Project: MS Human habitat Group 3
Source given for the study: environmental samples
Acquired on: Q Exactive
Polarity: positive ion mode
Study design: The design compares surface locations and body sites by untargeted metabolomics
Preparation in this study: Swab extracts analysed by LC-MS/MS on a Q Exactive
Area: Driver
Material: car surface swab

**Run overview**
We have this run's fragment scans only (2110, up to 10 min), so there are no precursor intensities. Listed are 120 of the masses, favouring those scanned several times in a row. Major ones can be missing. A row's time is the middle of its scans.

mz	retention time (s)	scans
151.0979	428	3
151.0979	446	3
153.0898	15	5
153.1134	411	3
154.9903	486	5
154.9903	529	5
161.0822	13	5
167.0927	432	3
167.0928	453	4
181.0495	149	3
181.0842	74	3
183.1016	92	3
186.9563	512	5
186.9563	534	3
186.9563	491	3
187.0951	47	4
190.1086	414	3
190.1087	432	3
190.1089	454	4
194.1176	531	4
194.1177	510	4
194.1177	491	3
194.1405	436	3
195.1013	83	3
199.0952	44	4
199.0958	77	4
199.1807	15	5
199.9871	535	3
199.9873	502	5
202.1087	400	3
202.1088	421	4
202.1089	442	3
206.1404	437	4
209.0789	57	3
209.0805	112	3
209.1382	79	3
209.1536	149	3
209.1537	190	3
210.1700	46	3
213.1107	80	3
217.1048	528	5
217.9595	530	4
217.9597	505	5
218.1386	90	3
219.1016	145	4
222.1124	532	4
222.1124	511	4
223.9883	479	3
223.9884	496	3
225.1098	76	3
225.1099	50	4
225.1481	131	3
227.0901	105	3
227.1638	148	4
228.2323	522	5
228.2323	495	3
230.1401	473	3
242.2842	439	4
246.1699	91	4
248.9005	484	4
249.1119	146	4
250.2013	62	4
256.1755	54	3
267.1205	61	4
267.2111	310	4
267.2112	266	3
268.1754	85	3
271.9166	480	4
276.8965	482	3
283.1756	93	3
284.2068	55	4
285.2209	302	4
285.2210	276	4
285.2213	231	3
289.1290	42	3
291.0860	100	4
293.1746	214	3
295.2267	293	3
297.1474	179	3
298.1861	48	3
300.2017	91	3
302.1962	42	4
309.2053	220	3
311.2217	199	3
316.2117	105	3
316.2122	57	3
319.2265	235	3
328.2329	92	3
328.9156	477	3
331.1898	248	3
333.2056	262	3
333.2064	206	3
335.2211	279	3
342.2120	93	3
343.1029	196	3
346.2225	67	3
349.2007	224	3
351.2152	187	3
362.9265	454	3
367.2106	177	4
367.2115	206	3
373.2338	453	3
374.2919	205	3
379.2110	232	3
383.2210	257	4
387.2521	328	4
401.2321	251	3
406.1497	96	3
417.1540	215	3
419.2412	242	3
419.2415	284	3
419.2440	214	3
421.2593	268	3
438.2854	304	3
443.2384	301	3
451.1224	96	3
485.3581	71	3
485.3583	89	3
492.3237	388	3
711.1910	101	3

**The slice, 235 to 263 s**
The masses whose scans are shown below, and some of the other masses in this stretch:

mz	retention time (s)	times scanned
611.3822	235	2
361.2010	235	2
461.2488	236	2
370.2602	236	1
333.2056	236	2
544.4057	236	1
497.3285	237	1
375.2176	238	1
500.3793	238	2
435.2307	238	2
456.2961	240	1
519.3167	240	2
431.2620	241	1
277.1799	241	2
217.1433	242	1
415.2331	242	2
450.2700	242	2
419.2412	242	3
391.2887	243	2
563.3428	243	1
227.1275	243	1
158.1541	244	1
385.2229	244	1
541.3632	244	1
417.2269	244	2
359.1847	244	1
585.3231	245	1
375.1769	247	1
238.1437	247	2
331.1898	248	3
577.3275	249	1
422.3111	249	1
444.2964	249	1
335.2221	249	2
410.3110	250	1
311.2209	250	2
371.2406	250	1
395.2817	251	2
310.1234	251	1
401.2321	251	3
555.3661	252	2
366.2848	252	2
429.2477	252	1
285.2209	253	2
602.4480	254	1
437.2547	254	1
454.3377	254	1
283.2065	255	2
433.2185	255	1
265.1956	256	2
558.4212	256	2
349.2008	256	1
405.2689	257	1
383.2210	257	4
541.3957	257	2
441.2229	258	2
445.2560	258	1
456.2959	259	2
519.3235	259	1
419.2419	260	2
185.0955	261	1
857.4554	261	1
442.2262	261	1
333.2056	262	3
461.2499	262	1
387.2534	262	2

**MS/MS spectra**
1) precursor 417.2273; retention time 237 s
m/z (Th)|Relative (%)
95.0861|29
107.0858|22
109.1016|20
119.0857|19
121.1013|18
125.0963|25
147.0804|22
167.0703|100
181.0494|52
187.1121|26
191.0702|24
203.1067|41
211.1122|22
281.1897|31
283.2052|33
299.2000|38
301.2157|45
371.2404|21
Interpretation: Ion formula probably C24H33O6+. Estimated probability 0.84.
Peak assignments: 95.0861 C7H11+ | 107.0858 C8H11+ | 109.1016 C8H13+ | 119.0857 C9H11+ | 121.1013 C9H13+ | 125.0963 C8H13O+ | 147.0804 C10H11O+ | 167.0703 C9H11O3+ | 181.0494 C9H9O4+ | 187.1121 C13H15O+ | 191.0702 C11H11O3+ | 203.1067 C13H15O2+ | 211.1122 C15H15O+ | 281.1897 C20H25O+ | 283.2052 C20H27O+ | 299.2000 C20H27O2+ | 301.2157 C20H29O2+

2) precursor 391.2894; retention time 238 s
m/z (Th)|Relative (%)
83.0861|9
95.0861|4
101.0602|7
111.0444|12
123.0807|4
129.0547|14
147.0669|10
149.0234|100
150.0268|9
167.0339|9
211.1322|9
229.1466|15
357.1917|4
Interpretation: Fragments with one fitting formula: 147.0669 C7H7N4+, 129.0547 C6H9O3+, 111.0444 C6H7O2+, 101.0602 C5H9O2+, 83.0861 C6H11+.

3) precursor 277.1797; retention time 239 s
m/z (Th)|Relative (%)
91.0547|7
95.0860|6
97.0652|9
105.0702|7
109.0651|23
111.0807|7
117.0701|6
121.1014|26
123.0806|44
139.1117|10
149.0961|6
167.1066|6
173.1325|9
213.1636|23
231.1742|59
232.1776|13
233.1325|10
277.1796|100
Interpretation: The ion is C17H25O3+. Estimated probability 1.00.
Peak assignments: 91.0547 C7H7+ | 95.0860 C7H11+ | 97.0652 C6H9O+ | 105.0702 C8H9+ | 109.0651 C7H9O+ | 111.0807 C7H11O+ | 117.0701 C9H9+ | 121.1014 C9H13+ | 123.0806 C8H11O+ | 139.1117 C9H15O+ | 149.0961 C10H13O+ | 167.1066 C10H15O2+ | 173.1325 C13H17+ | 213.1636 C16H21+ (loss of CH2O2 + H2O) | 231.1742 C16H23O+ (loss of CH2O2) | 277.1796 C17H25O3+ (precursor)

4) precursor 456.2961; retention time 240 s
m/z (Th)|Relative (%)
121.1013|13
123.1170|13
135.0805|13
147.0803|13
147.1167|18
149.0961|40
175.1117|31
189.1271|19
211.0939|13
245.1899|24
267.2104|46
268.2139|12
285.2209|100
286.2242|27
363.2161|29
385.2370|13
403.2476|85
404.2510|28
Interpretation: Likely formula C24H38O7 ([M+NH4]+, ion C24H42NO7+). Estimated probability 0.73.
Peak assignments: 121.1013 C9H13+ | 123.1170 C9H15+ | 135.0805 C9H11O+ | 147.0803 C10H11O+ | 147.1167 C11H15+ | 149.0961 C10H13O+ | 175.1117 C12H15O+ | 189.1271 C13H17O+ | 245.1899 C17H25O+ | 363.2161 C21H31O5+ | 385.2370 C24H33O4+ | 403.2476 C24H35O5+ (loss of 2 H2O + NH3)

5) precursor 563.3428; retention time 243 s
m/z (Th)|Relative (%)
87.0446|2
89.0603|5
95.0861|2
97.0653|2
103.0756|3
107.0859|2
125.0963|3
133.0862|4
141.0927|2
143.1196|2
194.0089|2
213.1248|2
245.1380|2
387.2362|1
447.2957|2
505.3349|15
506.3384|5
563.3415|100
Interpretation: Fragments with one fitting formula: 133.0862 C6H13O3+, 125.0963 C8H13O+, 107.0859 C8H11+, 103.0756 C5H11O2+, 97.0653 C6H9O+, 95.0861 C7H11+, 89.0603 C4H9O2+, 87.0446 C4H7O2+. Commonly read as 133.0862 (polyethylene glycol unit), 89.0603 (polyethylene glycol unit), though other structures fit.

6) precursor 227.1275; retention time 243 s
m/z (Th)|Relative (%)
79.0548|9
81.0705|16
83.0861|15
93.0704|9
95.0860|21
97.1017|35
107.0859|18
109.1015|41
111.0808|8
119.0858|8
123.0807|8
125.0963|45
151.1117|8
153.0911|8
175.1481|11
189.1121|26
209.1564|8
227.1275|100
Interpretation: The ion is C12H19O4+. May be an in-source fragment. Estimated probability 0.99.
Peak assignments: 79.0548 C6H7+ | 81.0705 C6H9+ | 83.0861 C6H11+ | 93.0704 C7H9+ | 95.0860 C7H11+ | 97.1017 C7H13+ | 107.0859 C8H11+ | 109.1015 C8H13+ | 111.0808 C7H11O+ | 119.0858 C9H11+ | 123.0807 C8H11O+ | 125.0963 C8H13O+ | 151.1117 C10H15O+ (loss of C2H4O3) | 153.0911 C9H13O2+ (loss of C3H6O2) | 189.1121 C9H17O4+ (loss of C3H2) | 227.1275 C12H19O4+ (precursor)

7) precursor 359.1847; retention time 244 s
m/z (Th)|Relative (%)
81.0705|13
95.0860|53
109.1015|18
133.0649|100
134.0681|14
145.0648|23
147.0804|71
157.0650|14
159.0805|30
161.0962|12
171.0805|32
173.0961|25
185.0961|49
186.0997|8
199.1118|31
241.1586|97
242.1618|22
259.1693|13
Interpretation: Ranked ion formulas (unconfirmed): C21H27O5+, score 0.73. If C21H27O5+: peaks explained: 259.1693 C17H23O2+, 241.1586 C17H21O+, 199.1118 C14H15O+, 185.0961 C13H13O+, 173.0961 C12H13O+, 171.0805 C12H11O+, 161.0962 C11H13O+, 159.0805 C11H11O+, 157.0650 C11H9O+, 147.0804 C10H11O+, 145.0648 C10H9O+, 133.0649 C9H9O+, 109.1015 C8H13+, 95.0860 C7H11+, 81.0705 C6H9+. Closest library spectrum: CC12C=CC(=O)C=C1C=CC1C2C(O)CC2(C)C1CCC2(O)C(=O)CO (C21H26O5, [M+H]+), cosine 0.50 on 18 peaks; too weak to name it.

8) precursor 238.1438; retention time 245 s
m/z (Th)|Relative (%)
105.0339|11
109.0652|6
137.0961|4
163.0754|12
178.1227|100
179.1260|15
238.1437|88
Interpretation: The ion is C13H20NO3+. Estimated probability 1.00.
Peak assignments: 105.0339 C7H5O+ | 109.0652 C7H9O+ | 137.0961 C9H13O+ | 163.0754 C10H11O2+ (loss of C3H9NO) | 178.1227 C11H16NO+ (loss of C2H4O2) | 238.1437 C13H20NO3+ (precursor)

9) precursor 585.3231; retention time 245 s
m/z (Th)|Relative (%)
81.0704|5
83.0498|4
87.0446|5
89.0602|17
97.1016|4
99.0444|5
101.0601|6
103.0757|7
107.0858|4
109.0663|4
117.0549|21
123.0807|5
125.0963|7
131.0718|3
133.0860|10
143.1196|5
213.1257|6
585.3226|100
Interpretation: Fragments with one fitting formula: 133.0860 C6H13O3+, 125.0963 C8H13O+, 123.0807 C8H11O+, 117.0549 C5H9O3+, 107.0858 C8H11+, 103.0757 C5H11O2+, 101.0601 C5H9O2+, 99.0444 C5H7O2+, 97.1016 C7H13+, 89.0602 C4H9O2+, 87.0446 C4H7O2+, 83.0498 C5H7O+, 81.0704 C6H9+. Commonly read as 133.0860 (polyethylene glycol unit), 89.0602 (polyethylene glycol unit), though other structures fit.

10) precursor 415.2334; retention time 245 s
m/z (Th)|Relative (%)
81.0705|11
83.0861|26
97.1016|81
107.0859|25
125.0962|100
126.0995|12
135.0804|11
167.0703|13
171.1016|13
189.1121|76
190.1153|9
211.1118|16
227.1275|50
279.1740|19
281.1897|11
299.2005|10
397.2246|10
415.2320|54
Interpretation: The ion is C21H35O8+. Estimated probability 0.94.
Peak assignments: 81.0705 C6H9+ | 83.0861 C6H11+ | 97.1016 C7H13+ | 107.0859 C8H11+ | 125.0962 C8H13O+ | 135.0804 C9H11O+ | 167.0703 C9H11O3+ | 171.1016 C9H15O3+ | 189.1121 C9H17O4+ | 211.1118 C15H15O+ | 227.1275 C12H19O4+ | 279.1740 C20H23O+ | 281.1897 C20H25O+ | 299.2005 C20H27O2+ | 415.2320 C21H35O8+ (precursor)

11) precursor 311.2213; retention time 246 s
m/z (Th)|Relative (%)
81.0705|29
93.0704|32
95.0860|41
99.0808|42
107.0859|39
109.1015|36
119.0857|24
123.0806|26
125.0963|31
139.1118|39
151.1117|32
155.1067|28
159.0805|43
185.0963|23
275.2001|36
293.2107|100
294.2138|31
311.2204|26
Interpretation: The ion is C18H31O4+. Estimated probability 1.00.
Peak assignments: 81.0705 C6H9+ | 93.0704 C7H9+ | 95.0860 C7H11+ | 99.0808 C6H11O+ | 107.0859 C8H11+ | 109.1015 C8H13+ | 119.0857 C9H11+ | 123.0806 C8H11O+ | 125.0963 C8H13O+ | 139.1118 C9H15O+ | 151.1117 C10H15O+ | 155.1067 C9H15O2+ | 159.0805 C11H11O+ | 275.2001 C18H27O2+ (loss of 2 H2O) | 293.2107 C18H29O3+ (loss of H2O) | 311.2204 C18H31O4+ (precursor)

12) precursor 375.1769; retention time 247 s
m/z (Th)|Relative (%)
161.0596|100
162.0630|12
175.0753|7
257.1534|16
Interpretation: Ranked ion formulas (unconfirmed): C16H27N2O8+, score 0.13.

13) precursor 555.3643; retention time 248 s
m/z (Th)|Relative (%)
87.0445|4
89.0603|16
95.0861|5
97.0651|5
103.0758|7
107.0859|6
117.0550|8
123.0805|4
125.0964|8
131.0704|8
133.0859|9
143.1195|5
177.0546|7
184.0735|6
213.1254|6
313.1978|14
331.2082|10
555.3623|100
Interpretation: Fragments with one fitting formula: 133.0859 C6H13O3+, 131.0704 C6H11O3+, 125.0964 C8H13O+, 123.0805 C8H11O+, 117.0550 C5H9O3+, 107.0859 C8H11+, 103.0758 C5H11O2+, 97.0651 C6H9O+, 95.0861 C7H11+, 89.0603 C4H9O2+, 87.0445 C4H7O2+. Commonly read as 133.0859 (polyethylene glycol unit), 89.0603 (polyethylene glycol unit), though other structures fit.

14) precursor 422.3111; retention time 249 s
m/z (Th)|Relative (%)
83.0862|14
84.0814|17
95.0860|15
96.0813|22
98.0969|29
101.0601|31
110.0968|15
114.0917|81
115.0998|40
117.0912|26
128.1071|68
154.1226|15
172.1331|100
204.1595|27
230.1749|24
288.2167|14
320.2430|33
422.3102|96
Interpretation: Ranked ion formulas (unconfirmed): C21H44NO7+, score 0.74. If C21H44NO7+: fragment formulas: 320.2430 C16H34NO5+, 288.2167 C15H30NO4+, 230.1749 C12H24NO3+, 204.1595 C10H22NO3+, 172.1331 C9H18NO2+, 154.1226 C9H16NO+, 117.0912 C6H13O2+, 101.0601 C5H9O2+, 95.0860 C7H11+, 83.0862 C6H11+.

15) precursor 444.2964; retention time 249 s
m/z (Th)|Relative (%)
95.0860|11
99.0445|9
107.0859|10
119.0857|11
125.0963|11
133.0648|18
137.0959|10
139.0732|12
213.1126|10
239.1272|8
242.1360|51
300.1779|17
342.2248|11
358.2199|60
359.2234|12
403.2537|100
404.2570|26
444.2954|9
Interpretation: Ion formula probably C23H42NO7+. This spectrum alone may not be enough to confirm it.

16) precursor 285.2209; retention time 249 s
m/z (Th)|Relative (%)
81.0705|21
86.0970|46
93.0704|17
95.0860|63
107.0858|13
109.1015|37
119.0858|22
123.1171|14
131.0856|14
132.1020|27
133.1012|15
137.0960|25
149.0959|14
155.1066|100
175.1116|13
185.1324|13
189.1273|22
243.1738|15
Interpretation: Neutral losses: C3H6 to 243.1738. Fragments with one fitting formula: 137.0960 C9H13O+, 133.1012 C10H13+, 131.0856 C10H11+, 123.1171 C9H15+, 119.0858 C9H11+, 109.1015 C8H13+, 107.0858 C8H11+, 95.0860 C7H11+, 93.0704 C7H9+, 81.0705 C6H9+.

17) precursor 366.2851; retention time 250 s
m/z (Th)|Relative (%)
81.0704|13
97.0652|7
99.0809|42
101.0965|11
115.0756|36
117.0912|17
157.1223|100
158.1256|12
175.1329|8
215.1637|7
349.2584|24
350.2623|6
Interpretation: Likely formula C18H36O6 ([M+NH4]+, ion C18H40NO6+). Estimated probability 0.92.
Ranked candidates for C18H36O6 [M+NH4]+: CC1COC(C)COC(C)COC(C)COC(C)COC(C)CO1, p=0.07 | 1,5,9,13,17,21-hexaoxacyclotetracosane, C1COCCCOCCCOCCCOCCCOCCCOC1, p=0.04 | C=CCOCC(C)OCC(C)OCC(C)OCC(C)OCC(C)O, p=0.04 | not listed, p=0.85
Peak assignments: 81.0704 C6H9+ | 97.0652 C6H9O+ | 99.0809 C6H11O+ | 101.0965 C6H13O+ | 115.0756 C6H11O2+ | 117.0912 C6H13O2+ | 157.1223 C9H17O2+ | 175.1329 C9H19O3+ | 349.2584 C18H37O6+ (loss of NH3)

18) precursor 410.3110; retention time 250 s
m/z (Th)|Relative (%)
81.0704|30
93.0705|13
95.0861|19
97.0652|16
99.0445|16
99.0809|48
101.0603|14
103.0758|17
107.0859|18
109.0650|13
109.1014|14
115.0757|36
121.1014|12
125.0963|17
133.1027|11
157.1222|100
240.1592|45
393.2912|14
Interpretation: Fragments with one fitting formula: 157.1222 C9H17O2+, 125.0963 C8H13O+, 121.1014 C9H13+, 115.0757 C6H11O2+, 109.1014 C8H13+, 109.0650 C7H9O+, 107.0859 C8H11+, 103.0758 C5H11O2+, 101.0603 C5H9O2+, 99.0809 C6H11O+, 99.0445 C5H7O2+, 97.0652 C6H9O+, 95.0861 C7H11+, 93.0705 C7H9+, 81.0704 C6H9+. Ranked ion formulas (unconfirmed): C20H44NO7+, score 0.49.

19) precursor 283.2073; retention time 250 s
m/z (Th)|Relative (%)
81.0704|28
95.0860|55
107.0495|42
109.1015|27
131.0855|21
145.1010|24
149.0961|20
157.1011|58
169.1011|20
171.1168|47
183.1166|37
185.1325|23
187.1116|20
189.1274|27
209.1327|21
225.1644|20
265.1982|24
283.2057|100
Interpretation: The ion is C20H27O+. Estimated probability 1.00.
Peak assignments: 81.0704 C6H9+ | 95.0860 C7H11+ | 107.0495 C7H7O+ | 109.1015 C8H13+ | 131.0855 C10H11+ | 145.1010 C11H13+ | 149.0961 C10H13O+ | 157.1011 C12H13+ | 169.1011 C13H13+ | 171.1168 C13H15+ | 183.1166 C14H15+ | 185.1325 C14H17+ (loss of C6H10O) | 187.1116 C13H15O+ (loss of C7H12) | 189.1274 C13H17O+ (loss of C7H10) | 209.1327 C16H17+ (loss of C4H10O) | 225.1644 C17H21+ (loss of C3H6O) | 283.2057 C20H27O+ (precursor)

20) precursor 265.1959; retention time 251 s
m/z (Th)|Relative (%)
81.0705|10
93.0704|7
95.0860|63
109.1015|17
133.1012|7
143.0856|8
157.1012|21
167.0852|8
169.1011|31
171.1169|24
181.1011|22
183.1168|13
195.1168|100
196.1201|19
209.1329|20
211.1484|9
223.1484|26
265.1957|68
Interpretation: The ion is C20H25+. Estimated probability 1.00.
Ranked candidates for C20H28O2 [M+H-2H2O]+: C=C(C)c1ccc2c(c1)C(O)CC1C(C)(CO)CCCC21C, p=0.13 | not listed, p=0.87
Peak assignments: 81.0705 C6H9+ | 93.0704 C7H9+ | 95.0860 C7H11+ | 109.1015 C8H13+ | 133.1012 C10H13+ | 143.0856 C11H11+ | 157.1012 C12H13+ | 167.0852 C13H11+ (loss of C7H14) | 169.1011 C13H13+ (loss of C7H12) | 171.1169 C13H15+ (loss of C7H10) | 181.1011 C14H13+ (loss of C6H12) | 183.1168 C14H15+ (loss of C6H10) | 195.1168 C15H15+ (loss of C5H10) | 209.1329 C16H17+ (loss of C4H8) | 211.1484 C16H19+ (loss of C4H6) | 223.1484 C17H19+ (loss of C3H6) | 265.1957 C20H25+ (precursor)

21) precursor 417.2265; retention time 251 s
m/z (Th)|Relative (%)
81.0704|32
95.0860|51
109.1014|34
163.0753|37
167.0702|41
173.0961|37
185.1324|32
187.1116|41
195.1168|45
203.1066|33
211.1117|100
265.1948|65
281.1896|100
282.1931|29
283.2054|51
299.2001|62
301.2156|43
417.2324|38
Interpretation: Ion formula probably C24H33O6+. Estimated probability 0.83.
Peak assignments: 81.0704 C6H9+ | 95.0860 C7H11+ | 109.1014 C8H13+ | 163.0753 C10H11O2+ | 167.0702 C9H11O3+ | 173.0961 C12H13O+ | 185.1324 C14H17+ | 187.1116 C13H15O+ | 195.1168 C15H15+ | 203.1066 C13H15O2+ | 211.1117 C15H15O+ | 265.1948 C20H25+ | 281.1896 C20H25O+ | 283.2054 C20H27O+ | 299.2001 C20H27O2+ | 301.2156 C20H29O2+ | 417.2324 C24H33O6+ (precursor)

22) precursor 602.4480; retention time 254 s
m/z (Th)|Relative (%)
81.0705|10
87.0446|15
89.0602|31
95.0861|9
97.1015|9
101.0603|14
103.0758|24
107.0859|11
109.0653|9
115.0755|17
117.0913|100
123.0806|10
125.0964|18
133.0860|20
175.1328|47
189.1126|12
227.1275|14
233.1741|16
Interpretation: Fragments with one fitting formula: 133.0860 C6H13O3+, 125.0964 C8H13O+, 123.0806 C8H11O+, 117.0913 C6H13O2+, 115.0755 C6H11O2+, 109.0653 C7H9O+, 107.0859 C8H11+, 103.0758 C5H11O2+, 101.0603 C5H9O2+, 97.1015 C7H13+, 95.0861 C7H11+, 89.0602 C4H9O2+, 87.0446 C4H7O2+, 81.0705 C6H9+. Commonly read as 133.0860 (polyethylene glycol unit), 89.0602 (polyethylene glycol unit), though other structures fit.

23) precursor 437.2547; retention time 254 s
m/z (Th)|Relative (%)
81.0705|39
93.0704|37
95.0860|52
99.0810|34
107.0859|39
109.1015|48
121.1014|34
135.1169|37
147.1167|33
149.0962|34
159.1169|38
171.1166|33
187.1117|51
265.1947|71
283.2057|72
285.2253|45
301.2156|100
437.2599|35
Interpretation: Ion formula probably C24H37O7+. Estimated probability 0.86.
Peak assignments: 81.0705 C6H9+ | 93.0704 C7H9+ | 95.0860 C7H11+ | 99.0810 C6H11O+ | 107.0859 C8H11+ | 109.1015 C8H13+ | 121.1014 C9H13+ | 135.1169 C10H15+ | 147.1167 C11H15+ | 149.0962 C10H13O+ | 159.1169 C12H15+ | 171.1166 C13H15+ | 187.1117 C13H15O+ | 283.2057 C20H27O+ | 301.2156 C20H29O2+

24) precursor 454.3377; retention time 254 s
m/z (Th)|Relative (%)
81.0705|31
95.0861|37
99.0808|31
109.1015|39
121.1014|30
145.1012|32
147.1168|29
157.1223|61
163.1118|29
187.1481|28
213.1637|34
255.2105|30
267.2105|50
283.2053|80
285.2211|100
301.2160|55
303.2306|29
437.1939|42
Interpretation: Fragments with one fitting formula: 163.1118 C11H15O+, 157.1223 C9H17O2+, 147.1168 C11H15+, 145.1012 C11H13+, 121.1014 C9H13+, 109.1015 C8H13+, 99.0808 C6H11O+, 95.0861 C7H11+, 81.0705 C6H9+.

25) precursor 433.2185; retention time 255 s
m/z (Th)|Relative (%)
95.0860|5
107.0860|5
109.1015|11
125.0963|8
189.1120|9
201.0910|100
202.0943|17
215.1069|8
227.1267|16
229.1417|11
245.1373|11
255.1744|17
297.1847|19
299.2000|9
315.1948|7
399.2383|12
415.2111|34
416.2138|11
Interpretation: Fragments with one fitting formula: 125.0963 C8H13O+, 109.1015 C8H13+, 107.0860 C8H11+, 95.0860 C7H11+.

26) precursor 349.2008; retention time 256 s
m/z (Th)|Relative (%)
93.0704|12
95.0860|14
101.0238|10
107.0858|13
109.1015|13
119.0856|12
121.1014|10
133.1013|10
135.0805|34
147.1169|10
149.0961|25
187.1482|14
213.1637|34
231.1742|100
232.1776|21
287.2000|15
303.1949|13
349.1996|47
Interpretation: The ion is C20H29O5+. Estimated probability 1.00.
Peak assignments: 93.0704 C7H9+ | 95.0860 C7H11+ | 101.0238 C4H5O3+ | 107.0858 C8H11+ | 109.1015 C8H13+ | 119.0856 C9H11+ | 121.1014 C9H13+ | 133.1013 C10H13+ | 135.0805 C9H11O+ | 147.1169 C11H15+ | 149.0961 C10H13O+ | 187.1482 C14H19+ | 213.1637 C16H21+ | 231.1742 C16H23O+ | 287.2000 C19H27O2+ (loss of CH2O3) | 303.1949 C19H27O3+ (loss of CH2O2) | 349.1996 C20H29O5+ (precursor)

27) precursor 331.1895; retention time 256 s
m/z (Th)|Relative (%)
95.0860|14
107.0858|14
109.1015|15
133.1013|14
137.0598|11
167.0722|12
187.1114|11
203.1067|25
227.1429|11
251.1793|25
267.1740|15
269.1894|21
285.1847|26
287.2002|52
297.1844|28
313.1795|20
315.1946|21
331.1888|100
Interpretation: The ion is C20H27O4+. Estimated probability 0.98.
Peak assignments: 95.0860 C7H11+ | 107.0858 C8H11+ | 109.1015 C8H13+ | 133.1013 C10H13+ | 137.0598 C8H9O2+ | 187.1114 C13H15O+ | 203.1067 C13H15O2+ | 227.1429 C16H19O+ | 251.1793 C19H23+ (loss of CH4O4) | 267.1740 C19H23O+ (loss of CH2O2 + H2O) | 269.1894 C19H25O+ (loss of CH2O3) | 285.1847 C19H25O2+ (loss of CH2O2) | 287.2002 C19H27O2+ (loss of CO2) | 313.1795 C20H25O3+ (loss of H2O) | 331.1888 C20H27O4+ (precursor)

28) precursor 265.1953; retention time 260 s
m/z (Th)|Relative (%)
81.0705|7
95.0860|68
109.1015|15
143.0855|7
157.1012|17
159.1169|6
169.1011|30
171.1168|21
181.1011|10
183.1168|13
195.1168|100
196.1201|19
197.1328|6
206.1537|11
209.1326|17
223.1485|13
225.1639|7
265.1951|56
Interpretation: The ion is C20H25+. Estimated probability 1.00.
Ranked candidates for C20H28O2 [M+H-2H2O]+: C=C(C)c1ccc2c(c1)C(O)CC1C(C)(CO)CCCC21C, p=0.13 | not listed, p=0.87
Peak assignments: 81.0705 C6H9+ | 95.0860 C7H11+ | 109.1015 C8H13+ | 143.0855 C11H11+ | 157.1012 C12H13+ | 159.1169 C12H15+ | 169.1011 C13H13+ (loss of C7H12) | 171.1168 C13H15+ (loss of C7H10) | 181.1011 C14H13+ (loss of C6H12) | 183.1168 C14H15+ (loss of C6H10) | 195.1168 C15H15+ (loss of C5H10) | 197.1328 C15H17+ (loss of C5H8) | 209.1326 C16H17+ (loss of C4H8) | 223.1485 C17H19+ (loss of C3H6) | 225.1639 C17H21+ (loss of C3H4) | 265.1951 C20H25+ (precursor)

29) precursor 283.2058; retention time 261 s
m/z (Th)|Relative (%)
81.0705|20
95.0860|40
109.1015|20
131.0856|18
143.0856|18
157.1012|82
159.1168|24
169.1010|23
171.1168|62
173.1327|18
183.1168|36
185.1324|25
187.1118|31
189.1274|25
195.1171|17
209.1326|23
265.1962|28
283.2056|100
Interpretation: The ion is C20H27O+. Estimated probability 1.00.
Peak assignments: 81.0705 C6H9+ | 95.0860 C7H11+ | 109.1015 C8H13+ | 131.0856 C10H11+ | 143.0856 C11H11+ | 157.1012 C12H13+ | 159.1168 C12H15+ | 169.1010 C13H13+ | 171.1168 C13H15+ | 173.1327 C13H17+ | 183.1168 C14H15+ | 185.1324 C14H17+ (loss of C6H10O) | 187.1118 C13H15O+ (loss of C7H12) | 189.1274 C13H17O+ (loss of C7H10) | 195.1171 C15H15+ (loss of C5H12O) | 209.1326 C16H17+ (loss of C4H10O) | 265.1962 C20H25+ (loss of H2O) | 283.2056 C20H27O+ (precursor)

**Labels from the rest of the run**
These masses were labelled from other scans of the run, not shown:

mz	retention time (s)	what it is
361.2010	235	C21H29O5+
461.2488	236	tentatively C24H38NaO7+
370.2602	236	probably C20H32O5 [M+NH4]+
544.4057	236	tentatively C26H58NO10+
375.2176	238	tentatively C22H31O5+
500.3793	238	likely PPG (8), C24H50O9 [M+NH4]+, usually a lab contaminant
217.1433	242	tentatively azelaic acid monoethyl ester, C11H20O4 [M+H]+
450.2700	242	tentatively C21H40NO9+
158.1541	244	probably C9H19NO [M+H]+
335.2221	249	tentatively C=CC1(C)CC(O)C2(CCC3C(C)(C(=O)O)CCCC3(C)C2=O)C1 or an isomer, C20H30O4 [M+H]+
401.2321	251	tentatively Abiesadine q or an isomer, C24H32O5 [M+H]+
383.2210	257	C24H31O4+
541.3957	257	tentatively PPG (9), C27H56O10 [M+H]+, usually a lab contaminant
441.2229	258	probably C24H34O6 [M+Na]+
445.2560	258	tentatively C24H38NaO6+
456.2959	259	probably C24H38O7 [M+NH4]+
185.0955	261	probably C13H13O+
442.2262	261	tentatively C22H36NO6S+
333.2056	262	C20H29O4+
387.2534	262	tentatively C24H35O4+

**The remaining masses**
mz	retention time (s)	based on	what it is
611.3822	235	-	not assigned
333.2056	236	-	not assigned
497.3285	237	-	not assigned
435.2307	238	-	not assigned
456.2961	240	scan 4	probably C24H38O7 [M+NH4]+
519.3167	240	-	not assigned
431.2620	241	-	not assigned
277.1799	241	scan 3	C17H25O3+
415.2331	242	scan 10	C21H35O8+
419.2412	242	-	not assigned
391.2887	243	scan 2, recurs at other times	not assigned (perhaps background, or a peak's tail)
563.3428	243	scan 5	not assigned
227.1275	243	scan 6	C12H19O4+
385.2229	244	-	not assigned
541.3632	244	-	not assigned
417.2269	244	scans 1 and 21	tentatively C24H33O6+
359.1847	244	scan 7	not assigned
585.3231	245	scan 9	not assigned
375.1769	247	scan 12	not assigned
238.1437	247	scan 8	C13H20NO3+
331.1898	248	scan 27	C20H27O4+
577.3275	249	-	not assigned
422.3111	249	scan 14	not assigned
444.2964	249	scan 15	tentatively C23H42NO7+
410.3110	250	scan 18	not assigned
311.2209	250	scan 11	C18H31O4+
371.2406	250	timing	probably [M+Na]+ of the molecule that gives 366.2848 (C18H36O6)
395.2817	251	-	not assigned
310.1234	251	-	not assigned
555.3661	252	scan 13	not assigned
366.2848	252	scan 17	probably C18H36O6 [M+NH4]+
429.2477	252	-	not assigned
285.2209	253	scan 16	not assigned
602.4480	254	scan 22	not assigned
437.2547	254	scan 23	tentatively C24H37O7+
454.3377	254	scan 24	not assigned
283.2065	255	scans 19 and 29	C20H27O+
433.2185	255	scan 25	not assigned
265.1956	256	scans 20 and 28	C20H25+
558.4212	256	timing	probably [M+NH4]+ of the molecule that gives 541.3957 (tentatively PPG (9)), usually a lab contaminant
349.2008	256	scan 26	C20H29O5+
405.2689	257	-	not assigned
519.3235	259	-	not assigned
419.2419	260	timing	probably [M+H]+ of the molecule that gives 441.2229 (C24H34O6)
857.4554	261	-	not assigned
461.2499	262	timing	probably [M+Na]+ of the molecule that gives 456.2959 (C24H38O7)

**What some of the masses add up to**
- At 252 s, 2 masses probably come from one molecule, C18H36O6: 366.2848 [M+NH4]+ and 371.2406 [M+Na]+.
- At 257 s, 2 masses probably come from one molecule, tentatively PPG (9) (C27H56O10), usually a lab contaminant: 541.3957 [M+H]+ and 558.4212 [M+NH4]+.
- At 258 s, 2 masses probably come from one molecule, C24H34O6: 441.2229 [M+Na]+ and 419.2419 [M+H]+.
- At 259 s, 2 masses probably come from one molecule, C24H38O7: 456.2959 [M+NH4]+ and 461.2499 [M+Na]+.